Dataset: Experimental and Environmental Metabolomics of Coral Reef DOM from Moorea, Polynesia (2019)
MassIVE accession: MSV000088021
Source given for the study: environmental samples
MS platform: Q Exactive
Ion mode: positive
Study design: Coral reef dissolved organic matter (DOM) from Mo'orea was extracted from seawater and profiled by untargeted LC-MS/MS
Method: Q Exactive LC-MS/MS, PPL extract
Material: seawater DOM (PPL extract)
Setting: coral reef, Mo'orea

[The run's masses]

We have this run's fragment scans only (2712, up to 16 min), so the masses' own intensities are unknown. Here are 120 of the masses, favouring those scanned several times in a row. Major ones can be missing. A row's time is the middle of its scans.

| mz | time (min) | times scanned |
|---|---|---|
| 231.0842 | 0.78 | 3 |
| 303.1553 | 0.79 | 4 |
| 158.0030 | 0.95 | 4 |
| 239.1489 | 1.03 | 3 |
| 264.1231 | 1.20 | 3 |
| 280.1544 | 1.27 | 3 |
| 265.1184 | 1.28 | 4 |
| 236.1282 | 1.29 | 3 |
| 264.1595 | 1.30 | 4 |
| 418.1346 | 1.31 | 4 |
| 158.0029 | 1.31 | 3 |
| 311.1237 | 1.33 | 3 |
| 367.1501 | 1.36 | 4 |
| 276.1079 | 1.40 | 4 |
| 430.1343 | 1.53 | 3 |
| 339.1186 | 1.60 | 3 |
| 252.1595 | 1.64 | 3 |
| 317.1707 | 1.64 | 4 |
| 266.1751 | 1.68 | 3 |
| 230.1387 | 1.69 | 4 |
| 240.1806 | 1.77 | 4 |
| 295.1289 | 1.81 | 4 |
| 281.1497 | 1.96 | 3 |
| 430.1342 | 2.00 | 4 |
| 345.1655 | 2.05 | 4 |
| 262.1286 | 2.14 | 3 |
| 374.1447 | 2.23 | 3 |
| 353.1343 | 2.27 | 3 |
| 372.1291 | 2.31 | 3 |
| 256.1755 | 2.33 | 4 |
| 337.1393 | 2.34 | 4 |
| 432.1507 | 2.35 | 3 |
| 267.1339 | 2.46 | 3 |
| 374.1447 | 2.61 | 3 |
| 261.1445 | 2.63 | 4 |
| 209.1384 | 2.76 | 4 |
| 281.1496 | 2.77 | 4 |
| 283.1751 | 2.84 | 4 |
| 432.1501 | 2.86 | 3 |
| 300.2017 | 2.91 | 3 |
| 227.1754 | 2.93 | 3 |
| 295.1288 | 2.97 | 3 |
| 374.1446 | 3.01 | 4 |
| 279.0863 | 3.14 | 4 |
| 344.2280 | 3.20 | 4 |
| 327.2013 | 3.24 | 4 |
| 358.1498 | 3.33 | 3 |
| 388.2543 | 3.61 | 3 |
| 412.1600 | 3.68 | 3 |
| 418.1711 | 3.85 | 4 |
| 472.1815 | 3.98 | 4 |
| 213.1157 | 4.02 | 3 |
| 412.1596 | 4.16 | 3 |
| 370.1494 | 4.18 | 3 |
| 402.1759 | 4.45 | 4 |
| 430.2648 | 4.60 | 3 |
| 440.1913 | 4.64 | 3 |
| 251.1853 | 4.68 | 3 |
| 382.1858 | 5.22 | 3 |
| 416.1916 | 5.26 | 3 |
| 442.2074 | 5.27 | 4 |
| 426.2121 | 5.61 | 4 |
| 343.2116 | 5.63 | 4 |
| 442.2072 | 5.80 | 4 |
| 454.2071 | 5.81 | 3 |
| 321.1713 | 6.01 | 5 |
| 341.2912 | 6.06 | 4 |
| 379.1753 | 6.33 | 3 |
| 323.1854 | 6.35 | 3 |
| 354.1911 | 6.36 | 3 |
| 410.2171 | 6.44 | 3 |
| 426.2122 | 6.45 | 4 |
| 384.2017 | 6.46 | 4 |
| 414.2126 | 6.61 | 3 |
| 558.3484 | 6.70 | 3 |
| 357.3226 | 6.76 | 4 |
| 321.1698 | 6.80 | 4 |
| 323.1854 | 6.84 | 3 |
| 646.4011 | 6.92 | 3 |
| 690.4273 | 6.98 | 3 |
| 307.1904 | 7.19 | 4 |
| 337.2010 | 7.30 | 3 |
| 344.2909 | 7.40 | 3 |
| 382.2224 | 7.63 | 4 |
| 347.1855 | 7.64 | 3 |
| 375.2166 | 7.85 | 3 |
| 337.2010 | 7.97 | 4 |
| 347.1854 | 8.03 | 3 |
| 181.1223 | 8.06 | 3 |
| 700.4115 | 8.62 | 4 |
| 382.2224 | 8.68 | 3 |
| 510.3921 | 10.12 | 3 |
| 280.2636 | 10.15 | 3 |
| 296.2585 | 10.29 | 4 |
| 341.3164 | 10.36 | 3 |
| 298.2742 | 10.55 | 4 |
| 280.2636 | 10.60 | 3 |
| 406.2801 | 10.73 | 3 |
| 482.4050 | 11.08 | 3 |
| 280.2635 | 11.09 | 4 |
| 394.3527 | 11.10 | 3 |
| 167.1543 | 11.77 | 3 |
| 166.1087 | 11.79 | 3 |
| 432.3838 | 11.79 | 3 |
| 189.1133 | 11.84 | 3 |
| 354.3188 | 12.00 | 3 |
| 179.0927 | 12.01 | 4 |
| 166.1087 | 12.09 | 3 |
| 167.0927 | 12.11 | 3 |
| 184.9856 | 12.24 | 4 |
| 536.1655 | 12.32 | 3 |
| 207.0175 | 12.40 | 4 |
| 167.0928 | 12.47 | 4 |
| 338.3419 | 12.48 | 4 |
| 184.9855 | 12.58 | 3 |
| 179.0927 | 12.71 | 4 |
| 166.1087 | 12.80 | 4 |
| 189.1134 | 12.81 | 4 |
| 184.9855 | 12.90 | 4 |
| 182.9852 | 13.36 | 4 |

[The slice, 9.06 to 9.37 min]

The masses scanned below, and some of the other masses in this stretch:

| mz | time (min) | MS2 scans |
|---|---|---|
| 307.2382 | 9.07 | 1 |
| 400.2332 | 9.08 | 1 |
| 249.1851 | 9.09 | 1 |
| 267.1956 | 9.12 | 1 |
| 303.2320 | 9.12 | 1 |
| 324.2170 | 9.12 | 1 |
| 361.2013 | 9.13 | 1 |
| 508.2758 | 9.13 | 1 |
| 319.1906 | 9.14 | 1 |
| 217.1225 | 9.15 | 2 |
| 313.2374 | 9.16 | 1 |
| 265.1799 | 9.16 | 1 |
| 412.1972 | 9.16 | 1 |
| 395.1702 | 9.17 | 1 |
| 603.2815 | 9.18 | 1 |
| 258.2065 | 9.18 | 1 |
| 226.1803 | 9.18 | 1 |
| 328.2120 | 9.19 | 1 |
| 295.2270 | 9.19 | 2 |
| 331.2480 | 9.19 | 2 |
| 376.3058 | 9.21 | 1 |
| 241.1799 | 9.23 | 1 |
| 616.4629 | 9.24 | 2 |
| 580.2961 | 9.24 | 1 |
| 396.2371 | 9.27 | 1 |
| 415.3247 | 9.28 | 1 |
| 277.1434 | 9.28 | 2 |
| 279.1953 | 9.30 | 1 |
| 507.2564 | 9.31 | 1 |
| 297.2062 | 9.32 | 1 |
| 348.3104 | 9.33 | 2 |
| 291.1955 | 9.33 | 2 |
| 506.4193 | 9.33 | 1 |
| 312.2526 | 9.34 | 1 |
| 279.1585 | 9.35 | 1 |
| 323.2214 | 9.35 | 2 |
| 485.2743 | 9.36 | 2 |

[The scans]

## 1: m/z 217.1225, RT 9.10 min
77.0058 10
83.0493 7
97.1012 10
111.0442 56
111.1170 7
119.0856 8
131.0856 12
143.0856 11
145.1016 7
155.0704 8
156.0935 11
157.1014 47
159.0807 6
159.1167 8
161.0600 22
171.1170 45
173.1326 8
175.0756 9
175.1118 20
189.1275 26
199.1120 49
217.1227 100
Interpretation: The ion is C14H17O2+. (p = 0.99).
Peak assignments: 83.0493 C5H7O+; 97.1012 C7H13+; 111.0442 C6H7O2+; 119.0856 C9H11+; 131.0856 C10H11+; 143.0856 C11H11+; 145.1016 C11H13+; 156.0935 C12H12+•; 157.1014 C12H13+; 159.0807 C11H11O+; 159.1167 C12H15+; 161.0600 C10H9O2+; 171.1170 C13H15+; 173.1326 C13H17+; 175.0756 C11H11O2+; 175.1118 C12H15O+; 189.1275 C13H17O+; 199.1120 C14H15O+; 217.1227 precursor

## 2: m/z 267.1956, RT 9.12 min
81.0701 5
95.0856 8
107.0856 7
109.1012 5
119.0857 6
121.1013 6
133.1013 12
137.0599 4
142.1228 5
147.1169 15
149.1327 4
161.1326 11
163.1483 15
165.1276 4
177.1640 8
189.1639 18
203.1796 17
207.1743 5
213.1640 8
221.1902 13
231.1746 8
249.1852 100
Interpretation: Level 3: related to the [M+H-H2O]+ ion of 12,15-dihydroxy-7-methyl-8-oxabicyclo[11.3.0]hexadeca-2,10-dien-9-one, CC1CCCC=CC2CC(O)CC2C(O)C=CC(=O)O1, with +H4 (+4.0313 Da). Ion formula C16H27O3+. Reads as four more hydrogens. Treat the relationship as a lead only.
Peak assignments: 81.0701 C6H9+; 95.0856 C7H11+; 107.0856 C8H11+; 109.1012 C8H13+; 119.0857 C9H11+; 121.1013 C9H13+; 133.1013 C10H13+; 147.1169 C11H15+; 149.1327 C11H17+; 161.1326 C12H17+; 163.1483 C12H19+; 177.1640 C13H21+; 189.1639 C14H21+; 203.1796 C15H23+; 207.1743 C14H23O+; 213.1640 C16H21+; 221.1902 C15H25O+; 231.1746 C16H23O+; 249.1852 C16H25O2+

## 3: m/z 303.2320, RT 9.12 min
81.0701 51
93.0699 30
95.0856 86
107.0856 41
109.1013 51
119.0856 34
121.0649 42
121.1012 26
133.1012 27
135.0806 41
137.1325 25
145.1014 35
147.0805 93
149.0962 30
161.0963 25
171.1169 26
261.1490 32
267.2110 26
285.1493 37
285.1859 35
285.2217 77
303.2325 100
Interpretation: The ion is C20H31O2+. (p = 0.99).
Peak assignments: 81.0701 C6H9+; 93.0699 C7H9+; 95.0856 C7H11+; 107.0856 C8H11+; 109.1013 C8H13+; 119.0856 C9H11+; 121.0649 C8H9O+; 121.1012 C9H13+; 133.1012 C10H13+; 135.0806 C9H11O+; 137.1325 C10H17+; 145.1014 C11H13+; 147.0805 C10H11O+; 149.0962 C10H13O+; 161.0963 C11H13O+; 171.1169 C13H15+; 267.2110 C20H27+; 285.2217 C20H29O+; 303.2325 precursor

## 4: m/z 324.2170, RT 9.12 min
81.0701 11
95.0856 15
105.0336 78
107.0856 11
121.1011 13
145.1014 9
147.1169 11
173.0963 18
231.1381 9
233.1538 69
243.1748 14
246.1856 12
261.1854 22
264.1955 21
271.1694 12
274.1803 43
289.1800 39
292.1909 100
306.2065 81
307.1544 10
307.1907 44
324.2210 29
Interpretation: The ion is C18H30NO4+. (p = 0.99).
Peak assignments: 81.0701 C6H9+; 95.0856 C7H11+; 105.0336 C7H5O+; 107.0856 C8H11+; 121.1011 C9H13+; 145.1014 C11H13+; 147.1169 C11H15+; 173.0963 C12H13O+; 231.1381 C15H19O2+; 233.1538 C15H21O2+; 243.1748 C17H23O+; 246.1856 C16H24NO+; 261.1854 C17H25O2+; 264.1955 C16H26NO2+; 271.1694 C18H23O2+; 274.1803 C17H24NO2+; 289.1800 C18H25O3+; 292.1909 C17H26NO3+; 306.2065 C18H28NO3+; 307.1907 C18H27O4+; 324.2210 precursor

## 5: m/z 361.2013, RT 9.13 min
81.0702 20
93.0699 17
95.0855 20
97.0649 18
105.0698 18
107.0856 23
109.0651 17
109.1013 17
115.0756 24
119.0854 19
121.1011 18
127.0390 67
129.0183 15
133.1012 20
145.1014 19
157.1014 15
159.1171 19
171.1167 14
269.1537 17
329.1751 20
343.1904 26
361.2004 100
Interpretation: The ion is C21H29O5+. (p = 1.00).
Peak assignments: 81.0702 C6H9+; 93.0699 C7H9+; 95.0855 C7H11+; 97.0649 C6H9O+; 105.0698 C8H9+; 107.0856 C8H11+; 109.0651 C7H9O+; 109.1013 C8H13+; 115.0756 C6H11O2+; 119.0854 C9H11+; 121.1011 C9H13+; 127.0390 C6H7O3+; 129.0183 C5H5O4+; 133.1012 C10H13+; 145.1014 C11H13+; 157.1014 C12H13+; 159.1171 C12H15+; 171.1167 C13H15+; 269.1537 C18H21O2+; 329.1751 C20H25O4+; 343.1904 C21H27O4+; 361.2004 precursor

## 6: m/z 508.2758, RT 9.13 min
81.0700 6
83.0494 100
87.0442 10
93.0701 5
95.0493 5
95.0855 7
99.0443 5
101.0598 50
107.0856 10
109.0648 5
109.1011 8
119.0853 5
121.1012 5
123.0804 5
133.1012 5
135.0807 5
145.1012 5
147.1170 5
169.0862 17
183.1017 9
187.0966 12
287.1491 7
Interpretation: C23H42NO11+; most likely C23H38O11 as [M+NH4]+. No structure assigned. (p = 0.99). Class: Carboxylic acids and derivatives.
Peak assignments: 81.0700 C6H9+; 83.0494 C5H7O+; 87.0442 C4H7O2+; 93.0701 C7H9+; 95.0493 C6H7O+; 95.0855 C7H11+; 99.0443 C5H7O2+; 101.0598 C5H9O2+; 107.0856 C8H11+; 109.0648 C7H9O+; 109.1011 C8H13+; 119.0853 C9H11+; 121.1012 C9H13+; 123.0804 C8H11O+; 133.1012 C10H13+; 135.0807 C9H11O+; 145.1012 C11H13+; 147.1170 C11H15+; 169.0862 C9H13O3+; 183.1017 C10H15O3+; 187.0966 C9H15O4+; 287.1491 C14H23O6+

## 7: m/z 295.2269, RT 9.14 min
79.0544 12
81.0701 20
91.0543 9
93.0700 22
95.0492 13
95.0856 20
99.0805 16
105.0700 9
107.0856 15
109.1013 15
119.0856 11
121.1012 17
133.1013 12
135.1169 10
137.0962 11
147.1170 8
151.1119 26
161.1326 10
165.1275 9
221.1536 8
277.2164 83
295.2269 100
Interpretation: The ion is C18H31O3+. (p = 1.00).
Peak assignments: 79.0544 C6H7+; 81.0701 C6H9+; 91.0543 C7H7+; 93.0700 C7H9+; 95.0492 C6H7O+; 95.0856 C7H11+; 99.0805 C6H11O+; 105.0700 C8H9+; 107.0856 C8H11+; 109.1013 C8H13+; 119.0856 C9H11+; 121.1012 C9H13+; 133.1013 C10H13+; 135.1169 C10H15+; 137.0962 C9H13O+; 147.1170 C11H15+; 151.1119 C10H15O+; 161.1326 C12H17+; 165.1275 C11H17O+; 221.1536 C14H21O2+; 277.2164 C18H29O2+; 295.2269 precursor

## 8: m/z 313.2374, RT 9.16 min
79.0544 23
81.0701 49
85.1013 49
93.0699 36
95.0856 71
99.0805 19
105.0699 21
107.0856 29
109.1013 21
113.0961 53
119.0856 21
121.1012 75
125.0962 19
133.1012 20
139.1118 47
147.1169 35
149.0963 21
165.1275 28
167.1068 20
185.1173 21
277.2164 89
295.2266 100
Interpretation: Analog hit: FA 18:2;O3 | [M+H-H2O]+ | delta +2.0157 | +H2. Ion formula C18H33O4+. The formula is firmer than the structure.
Peak assignments: 79.0544 C6H7+; 81.0701 C6H9+; 85.1013 C6H13+; 93.0699 C7H9+; 95.0856 C7H11+; 99.0805 C6H11O+; 105.0699 C8H9+; 107.0856 C8H11+; 109.1013 C8H13+; 113.0961 C7H13O+; 119.0856 C9H11+; 121.1012 C9H13+; 125.0962 C8H13O+; 133.1012 C10H13+; 139.1118 C9H15O+; 147.1169 C11H15+; 149.0963 C10H13O+; 165.1275 C11H17O+; 277.2164 C18H29O2+; 295.2266 C18H31O3+

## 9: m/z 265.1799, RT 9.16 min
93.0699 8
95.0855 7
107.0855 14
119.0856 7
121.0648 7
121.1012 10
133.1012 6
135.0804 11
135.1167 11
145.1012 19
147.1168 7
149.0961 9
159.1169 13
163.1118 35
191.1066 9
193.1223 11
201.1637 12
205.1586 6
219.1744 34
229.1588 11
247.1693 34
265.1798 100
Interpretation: The ion is C16H25O3+. (p = 0.99).
Peak assignments: 93.0699 C7H9+; 95.0855 C7H11+; 107.0855 C8H11+; 119.0856 C9H11+; 121.0648 C8H9O+; 121.1012 C9H13+; 133.1012 C10H13+; 135.0804 C9H11O+; 135.1167 C10H15+; 145.1012 C11H13+; 147.1168 C11H15+; 149.0961 C10H13O+; 159.1169 C12H15+; 163.1118 C11H15O+; 191.1066 C12H15O2+; 193.1223 C12H17O2+; 201.1637 C15H21+; 205.1586 C14H21O+; 219.1744 C15H23O+; 229.1588 C16H21O+; 247.1693 C16H23O2+; 265.1798 precursor

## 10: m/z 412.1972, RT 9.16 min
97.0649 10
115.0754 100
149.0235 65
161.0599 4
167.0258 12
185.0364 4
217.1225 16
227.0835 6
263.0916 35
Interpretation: C20H30NO8+; most likely C20H26O8 as [M+NH4]+. No structure assigned. (p = 0.96).
Peak assignments: 97.0649 C6H9O+; 115.0754 C6H11O2+; 149.0235 C8H5O3+; 217.1225 C14H17O2+; 263.0916 C14H15O5+

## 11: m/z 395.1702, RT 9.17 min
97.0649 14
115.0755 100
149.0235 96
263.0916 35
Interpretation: C20H27O8+; most likely C20H26O8 as [M+H]+. No structure assigned. (p = 0.93).
Chance of each structure for C20H26O8 [M+H]+: 6-[2-(5-carboxypentoxycarbonyl)benzoyl]oxyhexanoic acid, O=C(O)CCCCCOC(=O)c1ccccc1C(=O)OCCCCCC(=O)O 0.11; CC1(C)OCC(COC(=O)c2ccccc2C(=O)OCC2COC(C)(C)O2)O1 0.08; something else 0.81
Peak assignments: 97.0649 C6H9O+; 115.0755 C6H11O2+; 149.0235 C8H5O3+; 263.0916 C14H15O5+

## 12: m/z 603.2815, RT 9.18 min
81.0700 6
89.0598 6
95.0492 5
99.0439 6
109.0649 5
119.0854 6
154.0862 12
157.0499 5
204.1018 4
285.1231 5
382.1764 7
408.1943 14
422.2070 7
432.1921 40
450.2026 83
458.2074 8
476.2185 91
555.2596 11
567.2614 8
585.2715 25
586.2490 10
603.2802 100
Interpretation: The ion is C33H39N4O7+. (p = 0.90).
Peak assignments: 81.0700 C6H9+; 95.0492 C6H7O+; 99.0439 C5H7O2+; 109.0649 C7H9O+; 119.0854 C9H11+; 154.0862 C8H12NO2+; 157.0499 C7H9O4+; 204.1018 C12H14NO2+; 285.1231 C16H17N2O3+; 382.1764 C21H24N3O4+; 422.2070 C24H28N3O4+; 432.1921 C25H26N3O4+; 450.2026 C25H28N3O5+; 458.2074 C27H28N3O4+; 476.2185 C27H30N3O5+; 555.2596 C32H35N4O5+; 567.2614 C33H35N4O5+; 585.2715 C33H37N4O6+; 603.2802 precursor

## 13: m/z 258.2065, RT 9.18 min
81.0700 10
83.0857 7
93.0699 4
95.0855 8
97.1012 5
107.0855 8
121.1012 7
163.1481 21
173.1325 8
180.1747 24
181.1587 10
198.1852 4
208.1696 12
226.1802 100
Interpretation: The ion is C14H28NO3+. (p = 1.00). Class: Fatty Acyls.
Peak assignments: 81.0700 C6H9+; 83.0857 C6H11+; 95.0855 C7H11+; 97.1012 C7H13+; 107.0855 C8H11+; 121.1012 C9H13+; 163.1481 C12H19+; 173.1325 C13H17+; 180.1747 C12H22N+; 181.1587 C12H21O+; 198.1852 C12H24NO+; 208.1696 C13H22NO+; 226.1802 C13H24NO2+

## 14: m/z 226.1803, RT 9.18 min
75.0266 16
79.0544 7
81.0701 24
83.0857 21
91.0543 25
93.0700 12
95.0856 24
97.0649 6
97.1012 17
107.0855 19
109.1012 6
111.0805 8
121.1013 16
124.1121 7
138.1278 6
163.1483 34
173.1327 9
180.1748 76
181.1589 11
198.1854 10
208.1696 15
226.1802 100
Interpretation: Level 3: related to the [M+H-H2O]+ ion of Brassylic acid, O=C(O)CCCCCCCCCCCC(=O)O, with +HN -O (-0.9840 Da). That gives C13H24NO2+. Treat the relationship as a lead only.
Peak assignments: 79.0544 C6H7+; 81.0701 C6H9+; 83.0857 C6H11+; 91.0543 C7H7+; 93.0700 C7H9+; 95.0856 C7H11+; 97.0649 C6H9O+; 97.1012 C7H13+; 107.0855 C8H11+; 109.1012 C8H13+; 111.0805 C7H11O+; 121.1013 C9H13+; 124.1121 C8H14N+; 138.1278 C9H16N+; 163.1483 C12H19+; 173.1327 C13H17+; 180.1748 C12H22N+; 181.1589 C12H21O+; 208.1696 C13H22NO+; 226.1802 precursor

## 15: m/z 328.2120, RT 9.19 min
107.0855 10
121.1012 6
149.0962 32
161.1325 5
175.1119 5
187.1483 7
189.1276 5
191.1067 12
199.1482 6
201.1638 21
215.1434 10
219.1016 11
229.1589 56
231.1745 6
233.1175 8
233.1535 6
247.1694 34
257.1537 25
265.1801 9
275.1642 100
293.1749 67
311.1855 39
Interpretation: C17H30NO5+; most likely C17H26O5 as [M+NH4]+. No structure assigned. (p = 1.00).
Peak assignments: 107.0855 C8H11+; 121.1012 C9H13+; 149.0962 C10H13O+; 161.1325 C12H17+; 175.1119 C12H15O+; 187.1483 C14H19+; 199.1482 C15H19+; 201.1638 C15H21+; 215.1434 C15H19O+; 229.1589 C16H21O+; 231.1745 C16H23O+; 233.1175 C14H17O3+; 233.1535 C15H21O2+; 247.1694 C16H23O2+; 257.1537 C17H21O2+; 265.1801 C16H25O3+; 275.1642 C17H23O3+; 293.1749 C17H25O4+; 311.1855 C17H27O5+

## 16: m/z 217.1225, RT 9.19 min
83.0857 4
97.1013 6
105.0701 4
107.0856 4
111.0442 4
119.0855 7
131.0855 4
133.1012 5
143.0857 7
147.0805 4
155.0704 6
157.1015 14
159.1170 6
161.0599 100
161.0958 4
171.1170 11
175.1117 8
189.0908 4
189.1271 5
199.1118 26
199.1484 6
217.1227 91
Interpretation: The ion is C14H17O2+. (p = 1.00).
Peak assignments: 83.0857 C6H11+; 97.1013 C7H13+; 105.0701 C8H9+; 107.0856 C8H11+; 111.0442 C6H7O2+; 119.0855 C9H11+; 131.0855 C10H11+; 133.1012 C10H13+; 143.0857 C11H11+; 147.0805 C10H11O+; 157.1015 C12H13+; 159.1170 C12H15+; 161.0599 C10H9O2+; 161.0958 C11H13O+; 171.1170 C13H15+; 175.1117 C12H15O+; 189.0908 C12H13O2+; 189.1271 C13H17O+; 199.1118 C14H15O+; 217.1227 precursor

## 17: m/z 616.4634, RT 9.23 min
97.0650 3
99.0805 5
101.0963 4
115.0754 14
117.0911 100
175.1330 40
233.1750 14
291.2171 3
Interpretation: PPG (10), CC(O)COC(C)COC(C)COC(C)COC(C)COC(C)COC(C)COC(C)COC(C)COC(C)CO or a close isomer (C30H62O11, [M+NH4]+). (p = 0.95). Class: Organooxygen compounds.
Chance of each structure for C30H62O11 [M+NH4]+: PPG (10), CC(O)COC(C)COC(C)COC(C)COC(C)COC(C)COC(C)COC(C)COC(C)COC(C)CO 0.48; CC(O)COC(C)COC(C)COC(C)COC(C)COCC(C)OCC(C)OCC(C)OCC(C)OCC(C)O 0.10; something else 0.42
Peak assignments: 99.0805 C6H11O+; 115.0754 C6H11O2+; 117.0911 C6H13O2+; 175.1330 C9H19O3+; 233.1750 C12H25O4+

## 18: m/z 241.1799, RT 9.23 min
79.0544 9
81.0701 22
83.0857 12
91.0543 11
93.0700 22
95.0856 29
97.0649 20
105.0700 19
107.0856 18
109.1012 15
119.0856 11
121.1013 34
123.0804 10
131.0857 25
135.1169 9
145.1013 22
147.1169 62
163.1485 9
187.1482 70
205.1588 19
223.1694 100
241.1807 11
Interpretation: Tentatively the lipid FA 14:2;O (C14H24O3, [M+H]+). (p = 0.51).
Peak assignments: 79.0544 C6H7+; 81.0701 C6H9+; 83.0857 C6H11+; 91.0543 C7H7+; 93.0700 C7H9+; 95.0856 C7H11+; 97.0649 C6H9O+; 105.0700 C8H9+; 107.0856 C8H11+; 109.1012 C8H13+; 119.0856 C9H11+; 121.1013 C9H13+; 123.0804 C8H11O+; 131.0857 C10H11+; 135.1169 C10H15+; 145.1013 C11H13+; 147.1169 C11H15+; 163.1485 C12H19+; 187.1482 C14H19+; 205.1588 C14H21O+; 223.1694 C14H23O2+; 241.1807 precursor

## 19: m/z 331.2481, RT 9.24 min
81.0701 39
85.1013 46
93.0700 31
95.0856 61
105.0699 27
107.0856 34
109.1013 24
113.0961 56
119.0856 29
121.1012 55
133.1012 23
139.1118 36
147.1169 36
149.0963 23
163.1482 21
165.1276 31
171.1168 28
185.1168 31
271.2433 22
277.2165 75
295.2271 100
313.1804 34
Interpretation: C18H35O5+; most likely C18H34O5 as [M+H]+. No structure assigned. (p = 0.93).
Peak assignments: 81.0701 C6H9+; 85.1013 C6H13+; 93.0700 C7H9+; 95.0856 C7H11+; 105.0699 C8H9+; 107.0856 C8H11+; 109.1013 C8H13+; 113.0961 C7H13O+; 119.0856 C9H11+; 121.1012 C9H13+; 133.1012 C10H13+; 139.1118 C9H15O+; 147.1169 C11H15+; 149.0963 C10H13O+; 163.1482 C12H19+; 165.1276 C11H17O+; 171.1168 C13H15+; 185.1168 C10H17O3+; 277.2165 C18H29O2+; 295.2271 C18H31O3+

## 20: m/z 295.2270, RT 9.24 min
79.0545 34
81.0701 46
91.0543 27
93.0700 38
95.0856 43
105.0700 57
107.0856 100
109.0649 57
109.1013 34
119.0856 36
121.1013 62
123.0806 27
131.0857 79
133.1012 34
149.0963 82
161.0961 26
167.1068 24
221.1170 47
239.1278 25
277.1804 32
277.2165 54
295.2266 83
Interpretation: Appears at about the same time as scan 19, and the two masses fit one molecule, C18H34O5, as [M+H]+ there and [M+H-2H2O]+ here. So this ion is probably C18H31O3+.
Peak assignments: 79.0545 C6H7+; 81.0701 C6H9+; 91.0543 C7H7+; 93.0700 C7H9+; 95.0856 C7H11+; 105.0700 C8H9+; 107.0856 C8H11+; 109.0649 C7H9O+; 109.1013 C8H13+; 119.0856 C9H11+; 121.1013 C9H13+; 123.0806 C8H11O+; 131.0857 C10H11+; 133.1012 C10H13+; 149.0963 C10H13O+; 161.0961 C11H13O+; 167.1068 C10H15O2+; 277.2165 C18H29O2+; 295.2266 precursor

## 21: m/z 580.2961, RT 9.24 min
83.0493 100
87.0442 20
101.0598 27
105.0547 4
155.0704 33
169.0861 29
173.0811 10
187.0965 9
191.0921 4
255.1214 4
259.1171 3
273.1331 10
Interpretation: C26H46NO13+; most likely C26H42O13 as [M+NH4]+. No structure assigned. (p = 1.00). Class: Carboxylic acids and derivatives.
Peak assignments: 83.0493 C5H7O+; 87.0442 C4H7O2+; 101.0598 C5H9O2+; 105.0547 C4H9O3+; 155.0704 C8H11O3+; 169.0861 C9H13O3+; 173.0811 C8H13O4+; 187.0965 C9H15O4+; 191.0921 C8H15O5+; 273.1331 C13H21O6+

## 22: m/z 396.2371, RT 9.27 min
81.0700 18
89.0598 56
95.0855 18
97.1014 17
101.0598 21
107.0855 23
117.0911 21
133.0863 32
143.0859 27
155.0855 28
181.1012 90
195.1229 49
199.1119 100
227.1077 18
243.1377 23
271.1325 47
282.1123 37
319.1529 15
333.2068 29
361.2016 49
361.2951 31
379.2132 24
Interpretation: C21H34NO6+; most likely C21H30O6 as [M+NH4]+. No structure assigned. (p = 0.91).
Peak assignments: 81.0700 C6H9+; 95.0855 C7H11+; 97.1014 C7H13+; 101.0598 C5H9O2+; 107.0855 C8H11+; 117.0911 C6H13O2+; 143.0859 C11H11+; 155.0855 C12H11+; 181.1012 C14H13+; 195.1229 C8H19O5+; 199.1119 C14H15O+; 333.2068 C20H29O4+; 361.2016 C21H29O5+

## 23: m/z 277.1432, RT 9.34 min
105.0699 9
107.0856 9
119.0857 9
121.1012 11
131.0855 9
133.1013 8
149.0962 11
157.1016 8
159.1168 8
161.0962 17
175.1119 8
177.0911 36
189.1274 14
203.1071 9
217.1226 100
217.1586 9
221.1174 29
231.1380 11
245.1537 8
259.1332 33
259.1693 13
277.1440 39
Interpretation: The ion is C16H21O4+. (p = 0.99).
Peak assignments: 105.0699 C8H9+; 107.0856 C8H11+; 119.0857 C9H11+; 121.1012 C9H13+; 131.0855 C10H11+; 133.1013 C10H13+; 149.0962 C10H13O+; 157.1016 C12H13+; 159.1168 C12H15+; 161.0962 C11H13O+; 175.1119 C12H15O+; 177.0911 C11H13O2+; 189.1274 C13H17O+; 203.1071 C13H15O2+; 217.1226 C14H17O2+; 221.1174 C13H17O3+; 231.1380 C15H19O2+; 259.1332 C16H19O3+; 277.1440 precursor

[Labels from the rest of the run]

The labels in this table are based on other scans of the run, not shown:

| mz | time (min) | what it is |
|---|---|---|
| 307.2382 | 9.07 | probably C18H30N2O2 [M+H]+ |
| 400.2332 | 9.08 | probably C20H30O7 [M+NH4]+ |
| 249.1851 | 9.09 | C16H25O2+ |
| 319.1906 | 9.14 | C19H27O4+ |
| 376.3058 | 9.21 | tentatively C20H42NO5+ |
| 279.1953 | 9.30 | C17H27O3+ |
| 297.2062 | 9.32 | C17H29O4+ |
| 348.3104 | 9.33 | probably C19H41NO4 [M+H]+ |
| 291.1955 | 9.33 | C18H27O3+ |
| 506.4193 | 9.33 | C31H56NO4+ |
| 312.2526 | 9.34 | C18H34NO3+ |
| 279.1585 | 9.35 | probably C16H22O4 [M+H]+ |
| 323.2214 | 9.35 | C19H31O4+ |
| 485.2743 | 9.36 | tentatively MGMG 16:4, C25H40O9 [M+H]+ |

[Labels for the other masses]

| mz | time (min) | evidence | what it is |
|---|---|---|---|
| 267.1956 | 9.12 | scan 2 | C16H27O3+ |
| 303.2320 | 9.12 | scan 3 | C20H31O2+ |
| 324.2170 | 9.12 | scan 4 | C18H30NO4+ |
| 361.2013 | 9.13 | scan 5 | C21H29O5+ |
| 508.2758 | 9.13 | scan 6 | probably C23H38O11 [M+NH4]+ |
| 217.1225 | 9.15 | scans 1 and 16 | C14H17O2+ |
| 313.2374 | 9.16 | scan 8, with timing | probably [M+H-H2O]+ of the molecule that gives 331.2480 (C18H34O5) |
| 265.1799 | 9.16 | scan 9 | C16H25O3+ |
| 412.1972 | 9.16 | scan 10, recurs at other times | probably C20H26O8 [M+NH4]+ (perhaps background, or a peak's tail) |
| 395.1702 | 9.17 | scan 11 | probably C20H26O8 [M+H]+ |
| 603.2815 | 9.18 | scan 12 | C33H39N4O7+ |
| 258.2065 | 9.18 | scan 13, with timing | probably [M+NH4]+ of the molecule that gives 241.1799 (tentatively FA 14:2;O) |
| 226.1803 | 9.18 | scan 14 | C13H24NO2+ |
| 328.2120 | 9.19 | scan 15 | probably C17H26O5 [M+NH4]+ |
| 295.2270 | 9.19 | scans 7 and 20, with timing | probably [M+H-2H2O]+ of the molecule that gives 331.2480 (C18H34O5) |
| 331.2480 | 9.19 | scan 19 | probably C18H34O5 [M+H]+ |
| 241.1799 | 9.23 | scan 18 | tentatively FA 14:2;O, C14H24O3 [M+H]+ |
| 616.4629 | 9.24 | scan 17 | PPG (10) or an isomer, C30H62O11 [M+NH4]+, usually a lab contaminant |
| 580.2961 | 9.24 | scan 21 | probably C26H42O13 [M+NH4]+ |
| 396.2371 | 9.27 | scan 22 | probably C21H30O6 [M+NH4]+ |
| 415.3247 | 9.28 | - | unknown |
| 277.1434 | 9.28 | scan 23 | C16H21O4+ |
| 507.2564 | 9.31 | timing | probably [M+Na]+ of the molecule that gives 485.2743 (tentatively MGMG 16:4) |

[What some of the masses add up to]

- At 9.19 min, 3 masses probably come from one molecule, C18H34O5: 331.2480 [M+H]+, 313.2374 [M+H-H2O]+ and 295.2270 [M+H-2H2O]+.
- At 9.23 min, 2 masses probably come from one molecule, tentatively FA 14:2;O (C14H24O3): 241.1799 [M+H]+ and 258.2065 [M+NH4]+.
- At 9.36 min, 2 masses probably come from one molecule, tentatively MGMG 16:4 (C25H40O9): 485.2743 [M+H]+ and 507.2564 [M+Na]+.